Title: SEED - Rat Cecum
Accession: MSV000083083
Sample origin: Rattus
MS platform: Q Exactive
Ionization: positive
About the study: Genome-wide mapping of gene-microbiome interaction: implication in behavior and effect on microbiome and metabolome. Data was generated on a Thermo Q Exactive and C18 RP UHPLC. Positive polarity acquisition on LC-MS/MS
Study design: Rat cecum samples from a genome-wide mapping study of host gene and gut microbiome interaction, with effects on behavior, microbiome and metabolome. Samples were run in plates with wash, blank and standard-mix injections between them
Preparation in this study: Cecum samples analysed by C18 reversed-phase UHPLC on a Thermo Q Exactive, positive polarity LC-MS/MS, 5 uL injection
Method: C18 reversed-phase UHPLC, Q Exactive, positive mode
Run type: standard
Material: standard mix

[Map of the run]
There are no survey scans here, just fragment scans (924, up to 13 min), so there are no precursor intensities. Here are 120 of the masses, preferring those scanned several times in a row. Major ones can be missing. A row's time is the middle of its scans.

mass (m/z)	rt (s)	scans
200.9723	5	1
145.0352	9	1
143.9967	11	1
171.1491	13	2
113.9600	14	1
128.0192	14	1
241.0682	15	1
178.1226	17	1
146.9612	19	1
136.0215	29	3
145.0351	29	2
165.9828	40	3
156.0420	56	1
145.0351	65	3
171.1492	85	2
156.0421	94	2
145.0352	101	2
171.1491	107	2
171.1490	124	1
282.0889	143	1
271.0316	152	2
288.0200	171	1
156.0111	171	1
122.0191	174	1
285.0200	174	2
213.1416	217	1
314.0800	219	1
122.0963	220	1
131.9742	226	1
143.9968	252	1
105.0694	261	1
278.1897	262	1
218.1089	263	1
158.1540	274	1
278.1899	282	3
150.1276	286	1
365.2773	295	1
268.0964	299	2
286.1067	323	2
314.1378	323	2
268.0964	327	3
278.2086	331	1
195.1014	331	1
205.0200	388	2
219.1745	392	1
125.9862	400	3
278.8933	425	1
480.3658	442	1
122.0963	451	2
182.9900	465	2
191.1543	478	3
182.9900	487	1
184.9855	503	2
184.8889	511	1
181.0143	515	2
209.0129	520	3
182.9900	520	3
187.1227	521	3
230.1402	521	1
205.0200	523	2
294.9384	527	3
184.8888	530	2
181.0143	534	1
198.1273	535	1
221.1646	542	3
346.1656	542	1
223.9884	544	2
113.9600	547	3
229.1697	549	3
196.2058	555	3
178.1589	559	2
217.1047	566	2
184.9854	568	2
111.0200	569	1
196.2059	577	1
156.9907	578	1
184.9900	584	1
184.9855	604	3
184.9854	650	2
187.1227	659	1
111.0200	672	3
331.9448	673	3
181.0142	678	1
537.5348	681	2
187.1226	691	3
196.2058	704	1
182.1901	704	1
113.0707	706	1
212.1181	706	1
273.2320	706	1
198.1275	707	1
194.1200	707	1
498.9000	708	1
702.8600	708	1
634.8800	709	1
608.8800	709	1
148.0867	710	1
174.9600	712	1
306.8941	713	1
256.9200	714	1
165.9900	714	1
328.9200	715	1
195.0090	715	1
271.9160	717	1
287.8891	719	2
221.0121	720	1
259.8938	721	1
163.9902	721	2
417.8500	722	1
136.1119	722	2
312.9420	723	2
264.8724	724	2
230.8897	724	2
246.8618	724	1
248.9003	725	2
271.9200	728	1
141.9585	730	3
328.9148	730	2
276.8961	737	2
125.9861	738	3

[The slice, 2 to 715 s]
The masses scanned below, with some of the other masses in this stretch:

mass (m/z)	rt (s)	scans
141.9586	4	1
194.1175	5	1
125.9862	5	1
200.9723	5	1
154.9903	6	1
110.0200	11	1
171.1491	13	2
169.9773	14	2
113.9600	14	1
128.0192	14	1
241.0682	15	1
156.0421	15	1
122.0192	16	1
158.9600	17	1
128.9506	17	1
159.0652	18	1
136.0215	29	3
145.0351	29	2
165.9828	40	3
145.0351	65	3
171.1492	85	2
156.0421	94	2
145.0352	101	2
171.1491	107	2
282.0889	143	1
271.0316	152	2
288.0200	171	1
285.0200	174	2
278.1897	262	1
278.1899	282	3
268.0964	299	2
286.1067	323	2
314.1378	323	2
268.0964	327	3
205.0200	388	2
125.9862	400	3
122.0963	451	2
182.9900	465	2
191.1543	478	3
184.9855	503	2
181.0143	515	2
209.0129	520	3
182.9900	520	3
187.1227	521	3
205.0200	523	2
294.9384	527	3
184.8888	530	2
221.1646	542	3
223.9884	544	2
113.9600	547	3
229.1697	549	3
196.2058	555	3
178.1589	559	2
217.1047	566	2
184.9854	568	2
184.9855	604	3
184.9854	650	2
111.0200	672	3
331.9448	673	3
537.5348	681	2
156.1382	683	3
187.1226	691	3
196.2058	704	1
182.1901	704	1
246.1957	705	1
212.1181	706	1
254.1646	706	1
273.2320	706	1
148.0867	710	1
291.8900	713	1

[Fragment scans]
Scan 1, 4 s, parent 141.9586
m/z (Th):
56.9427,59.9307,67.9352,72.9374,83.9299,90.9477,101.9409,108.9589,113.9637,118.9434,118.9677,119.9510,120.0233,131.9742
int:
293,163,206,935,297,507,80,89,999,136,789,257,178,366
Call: Reads as inorganic or metal-containing ion.

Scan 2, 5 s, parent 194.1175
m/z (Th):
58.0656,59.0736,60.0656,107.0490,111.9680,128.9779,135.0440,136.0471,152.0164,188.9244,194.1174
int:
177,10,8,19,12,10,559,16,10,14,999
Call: Tentatively (4-carboxyphenyl)methyl-trimethylazanium, C[N+](C)(C)Cc1ccc(C(=O)O)cc1 (C11H16NO2, [M]+).
Structure candidates for C11H16NO2 [M]+, most likely first:
- (4-carboxyphenyl)methyl-trimethylazanium, C[N+](C)(C)Cc1ccc(C(=O)O)cc1 58%
- (3-carboxyphenyl)methyl-trimethylazanium, C[N+](C)(C)Cc1cccc(C(=O)O)c1 6%
- none of these 36%
Assigned peaks:
- 58.0656: C3H8N+
- 135.0440: C8H7O2+ (loss of C3H9N)
- 194.1174: C11H16NO2+ (precursor)

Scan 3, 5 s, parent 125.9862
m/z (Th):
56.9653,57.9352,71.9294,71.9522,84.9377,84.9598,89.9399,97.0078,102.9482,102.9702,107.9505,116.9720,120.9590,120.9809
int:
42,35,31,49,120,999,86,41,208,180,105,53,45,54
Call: Reads as inorganic or metal-containing ion.

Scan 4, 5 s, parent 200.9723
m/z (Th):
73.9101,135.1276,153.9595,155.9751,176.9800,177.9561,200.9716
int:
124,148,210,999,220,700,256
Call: Reads as inorganic or metal-containing ion.

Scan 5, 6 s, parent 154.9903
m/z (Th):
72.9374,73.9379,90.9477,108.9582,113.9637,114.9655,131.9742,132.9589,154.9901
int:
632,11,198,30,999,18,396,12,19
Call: Reads as inorganic or metal-containing ion.

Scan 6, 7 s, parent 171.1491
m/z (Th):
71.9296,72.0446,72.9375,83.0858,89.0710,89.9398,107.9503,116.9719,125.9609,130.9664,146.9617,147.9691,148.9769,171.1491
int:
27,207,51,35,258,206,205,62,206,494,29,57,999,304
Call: Best ion formula, uncertain: C9H19N2O+. Much of the strong signal is not assigned to this ion.

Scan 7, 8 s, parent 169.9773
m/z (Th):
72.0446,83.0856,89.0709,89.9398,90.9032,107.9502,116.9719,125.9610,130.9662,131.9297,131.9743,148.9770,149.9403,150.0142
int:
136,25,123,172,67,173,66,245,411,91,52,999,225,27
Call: Reads as inorganic or metal-containing ion.

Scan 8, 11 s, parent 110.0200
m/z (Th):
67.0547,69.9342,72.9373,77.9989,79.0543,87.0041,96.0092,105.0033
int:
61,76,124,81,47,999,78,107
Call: Reads as inorganic or metal-containing ion. This scan alone may not settle the call.

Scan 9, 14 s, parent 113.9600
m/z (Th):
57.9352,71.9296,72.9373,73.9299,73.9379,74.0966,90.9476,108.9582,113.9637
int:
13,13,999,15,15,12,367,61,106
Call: Reads as inorganic or metal-containing ion.

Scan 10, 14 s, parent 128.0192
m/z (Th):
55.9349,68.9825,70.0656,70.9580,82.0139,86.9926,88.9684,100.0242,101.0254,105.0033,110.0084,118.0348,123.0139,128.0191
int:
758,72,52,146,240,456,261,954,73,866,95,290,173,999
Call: Reads as magnesium adduct ion (MgC3H6NO3+).

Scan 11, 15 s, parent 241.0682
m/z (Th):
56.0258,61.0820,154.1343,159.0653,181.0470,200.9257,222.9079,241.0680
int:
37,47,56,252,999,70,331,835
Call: Tentatively triacetin, CC(=O)OCC(COC(C)=O)OC(C)=O (C9H14O6, [M+Na]+).
Structure candidates for C9H14O6 [M+Na]+, most likely first:
- triacetin, CC(=O)OCC(COC(C)=O)OC(C)=O 63%
- dimethyl 3-acetyloxypentanedioate, COC(=O)CC(CC(=O)OC)OC(C)=O 4%
- none of these 33%
Assigned peaks:
- 159.0653: C7H11O4+ (loss of C2H3NaO2)
- 181.0470: C7H10NaO4+ (loss of C2H4O2)
- 241.0680: C9H14NaO6+ (precursor)

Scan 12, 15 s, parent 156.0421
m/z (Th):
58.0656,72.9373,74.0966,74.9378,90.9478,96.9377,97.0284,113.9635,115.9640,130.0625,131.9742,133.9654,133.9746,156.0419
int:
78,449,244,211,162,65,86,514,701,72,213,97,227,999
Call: Reads as inorganic or metal-containing ion.

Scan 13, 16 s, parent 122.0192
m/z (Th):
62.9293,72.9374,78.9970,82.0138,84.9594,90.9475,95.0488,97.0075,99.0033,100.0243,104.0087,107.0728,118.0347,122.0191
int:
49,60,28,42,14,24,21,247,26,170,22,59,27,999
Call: Reads as magnesium adduct ion (MgC3H7O2Na+).

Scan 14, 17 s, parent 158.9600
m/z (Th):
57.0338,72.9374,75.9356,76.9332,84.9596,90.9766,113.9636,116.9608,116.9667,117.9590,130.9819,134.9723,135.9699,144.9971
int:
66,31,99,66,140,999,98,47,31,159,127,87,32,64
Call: Reads as inorganic or metal-containing ion.

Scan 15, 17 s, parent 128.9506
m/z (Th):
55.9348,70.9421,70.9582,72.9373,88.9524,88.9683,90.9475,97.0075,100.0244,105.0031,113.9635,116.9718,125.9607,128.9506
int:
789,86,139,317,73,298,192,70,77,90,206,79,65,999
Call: Reads as inorganic or metal-containing ion.

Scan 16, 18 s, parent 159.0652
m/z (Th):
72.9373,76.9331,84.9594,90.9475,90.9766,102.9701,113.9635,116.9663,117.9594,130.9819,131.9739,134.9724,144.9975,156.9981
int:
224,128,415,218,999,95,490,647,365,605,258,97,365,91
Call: Reads as inorganic or metal-containing ion.

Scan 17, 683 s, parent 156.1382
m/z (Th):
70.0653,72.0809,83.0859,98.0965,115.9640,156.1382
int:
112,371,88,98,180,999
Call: Likely formula C9H17NO ([M+H]+, ion C9H18NO+).
Assigned peaks:
- 70.0653: C4H8N+ (loss of C5H10O)
- 72.0809: C4H10N+ (loss of C5H8O)
- 83.0859: C6H11+ (loss of C3H7NO)
- 98.0965: C6H12N+ (loss of C3H6O)
- 156.1382: C9H18NO+ (precursor)

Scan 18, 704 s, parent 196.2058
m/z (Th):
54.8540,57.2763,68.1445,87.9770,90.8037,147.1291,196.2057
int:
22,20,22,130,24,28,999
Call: The ion is C13H26N+. This scan alone may not settle the call.

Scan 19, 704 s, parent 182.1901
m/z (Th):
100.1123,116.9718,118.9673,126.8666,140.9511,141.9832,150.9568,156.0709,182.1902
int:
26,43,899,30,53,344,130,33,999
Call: The ion is C12H24N+. Much of the strong signal is not assigned to this ion.

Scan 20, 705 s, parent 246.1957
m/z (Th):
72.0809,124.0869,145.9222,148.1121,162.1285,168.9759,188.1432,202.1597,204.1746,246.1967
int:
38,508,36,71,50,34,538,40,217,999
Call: Ranked ion formulas (unconfirmed): C15H24N3+, score 0.75. Assuming C15H24N3+: assigned product ions: 204.1746 C14H22N+, 202.1597 C14H20N+, 188.1432 C13H18N+, 162.1285 C11H16N+, 148.1121 C10H14N+, 124.0869 C6H10N3+, 72.0809 C4H10N+.

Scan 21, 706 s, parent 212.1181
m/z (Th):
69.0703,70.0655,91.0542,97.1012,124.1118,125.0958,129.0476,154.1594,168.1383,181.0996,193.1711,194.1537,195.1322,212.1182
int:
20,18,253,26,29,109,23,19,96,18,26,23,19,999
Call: Unknown.

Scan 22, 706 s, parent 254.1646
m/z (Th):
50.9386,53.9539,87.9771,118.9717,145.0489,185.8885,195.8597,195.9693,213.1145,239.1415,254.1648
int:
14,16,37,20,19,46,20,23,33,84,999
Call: Best ion formula, uncertain: C16H20N3+.

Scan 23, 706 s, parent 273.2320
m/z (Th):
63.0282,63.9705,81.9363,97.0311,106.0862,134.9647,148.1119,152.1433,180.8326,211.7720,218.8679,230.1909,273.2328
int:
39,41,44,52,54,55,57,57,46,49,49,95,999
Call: Best ion formula, uncertain: C18H29N2+.

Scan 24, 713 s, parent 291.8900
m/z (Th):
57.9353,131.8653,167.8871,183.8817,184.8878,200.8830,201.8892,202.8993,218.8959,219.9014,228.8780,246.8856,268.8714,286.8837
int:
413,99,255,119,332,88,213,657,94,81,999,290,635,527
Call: Reads as inorganic or metal-containing ion.

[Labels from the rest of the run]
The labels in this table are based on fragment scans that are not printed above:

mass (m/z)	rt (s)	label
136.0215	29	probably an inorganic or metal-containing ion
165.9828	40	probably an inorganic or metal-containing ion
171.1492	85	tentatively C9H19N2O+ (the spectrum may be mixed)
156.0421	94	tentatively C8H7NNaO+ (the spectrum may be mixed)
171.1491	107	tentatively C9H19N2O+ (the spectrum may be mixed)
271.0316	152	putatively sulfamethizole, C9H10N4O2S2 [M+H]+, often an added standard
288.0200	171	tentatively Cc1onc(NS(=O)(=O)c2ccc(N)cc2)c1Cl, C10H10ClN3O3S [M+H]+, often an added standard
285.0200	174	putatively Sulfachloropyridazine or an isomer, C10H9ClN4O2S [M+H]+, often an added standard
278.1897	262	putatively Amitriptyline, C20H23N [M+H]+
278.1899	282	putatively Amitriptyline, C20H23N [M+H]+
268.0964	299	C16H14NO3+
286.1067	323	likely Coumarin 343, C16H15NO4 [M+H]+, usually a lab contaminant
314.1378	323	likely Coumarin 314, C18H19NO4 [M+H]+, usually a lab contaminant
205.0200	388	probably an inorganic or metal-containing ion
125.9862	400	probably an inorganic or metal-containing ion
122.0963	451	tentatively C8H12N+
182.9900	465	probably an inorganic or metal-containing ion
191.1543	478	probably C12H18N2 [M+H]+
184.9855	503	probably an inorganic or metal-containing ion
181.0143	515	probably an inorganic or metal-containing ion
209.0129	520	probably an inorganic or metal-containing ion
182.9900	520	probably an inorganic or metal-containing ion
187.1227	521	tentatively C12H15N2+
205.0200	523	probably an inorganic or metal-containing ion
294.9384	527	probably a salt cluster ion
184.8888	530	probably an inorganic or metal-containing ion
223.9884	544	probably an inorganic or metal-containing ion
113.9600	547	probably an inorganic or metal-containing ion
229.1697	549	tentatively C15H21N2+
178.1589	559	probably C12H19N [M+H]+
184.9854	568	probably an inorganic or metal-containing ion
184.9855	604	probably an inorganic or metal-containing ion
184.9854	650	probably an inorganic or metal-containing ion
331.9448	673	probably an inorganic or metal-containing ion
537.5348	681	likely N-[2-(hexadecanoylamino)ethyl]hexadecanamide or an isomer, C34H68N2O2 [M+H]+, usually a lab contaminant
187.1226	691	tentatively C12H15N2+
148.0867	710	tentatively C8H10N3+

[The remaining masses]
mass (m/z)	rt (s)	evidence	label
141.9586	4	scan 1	probably an inorganic or metal-containing ion
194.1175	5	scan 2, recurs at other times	tentatively (4-carboxyphenyl)methyl-trimethylazanium, C11H16NO2 [M]+, usually a lab contaminant (perhaps background, or a peak's tail)
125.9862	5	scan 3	probably an inorganic or metal-containing ion
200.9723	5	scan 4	probably an inorganic or metal-containing ion
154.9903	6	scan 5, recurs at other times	probably an inorganic or metal-containing ion (perhaps background, or a peak's tail)
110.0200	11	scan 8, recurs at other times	probably an inorganic or metal-containing ion (perhaps background, or a peak's tail)
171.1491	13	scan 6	tentatively C9H19N2O+ (the spectrum may be mixed)
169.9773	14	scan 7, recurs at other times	probably an inorganic or metal-containing ion (perhaps background, or a peak's tail)
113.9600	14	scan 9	probably an inorganic or metal-containing ion
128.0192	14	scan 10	probably a magnesium adduct ion
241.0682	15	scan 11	tentatively triacetin, C9H14O6 [M+Na]+
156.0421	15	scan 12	probably an inorganic or metal-containing ion
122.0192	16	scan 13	probably a magnesium adduct ion
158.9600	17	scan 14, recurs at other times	probably an inorganic or metal-containing ion (perhaps background, or a peak's tail)
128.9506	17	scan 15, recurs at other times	probably an inorganic or metal-containing ion (perhaps background, or a peak's tail)
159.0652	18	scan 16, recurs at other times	probably an inorganic or metal-containing ion (perhaps background, or a peak's tail)
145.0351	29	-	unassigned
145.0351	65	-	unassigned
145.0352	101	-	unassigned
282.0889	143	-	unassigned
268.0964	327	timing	probably [M+H-H2O]+ of the molecule that gives 286.1067 (likely Coumarin 343), usually a lab contaminant
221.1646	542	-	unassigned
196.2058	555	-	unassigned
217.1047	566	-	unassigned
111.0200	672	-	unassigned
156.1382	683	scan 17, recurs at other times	probably C9H17NO [M+H]+ (perhaps background, or a peak's tail)
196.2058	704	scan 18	probably C13H26N+
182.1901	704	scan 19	probably C12H24N+ (the spectrum may be mixed)
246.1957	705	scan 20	unassigned
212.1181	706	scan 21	unassigned
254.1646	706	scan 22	tentatively C16H20N3+
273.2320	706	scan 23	tentatively C18H29N2+
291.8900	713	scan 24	probably an inorganic or metal-containing ion

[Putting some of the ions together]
- At 323 s, 2 masses probably come from one molecule, likely Coumarin 343 (C16H15NO4), usually a lab contaminant: 286.1067 [M+H]+ and 268.0964 [M+H-H2O]+.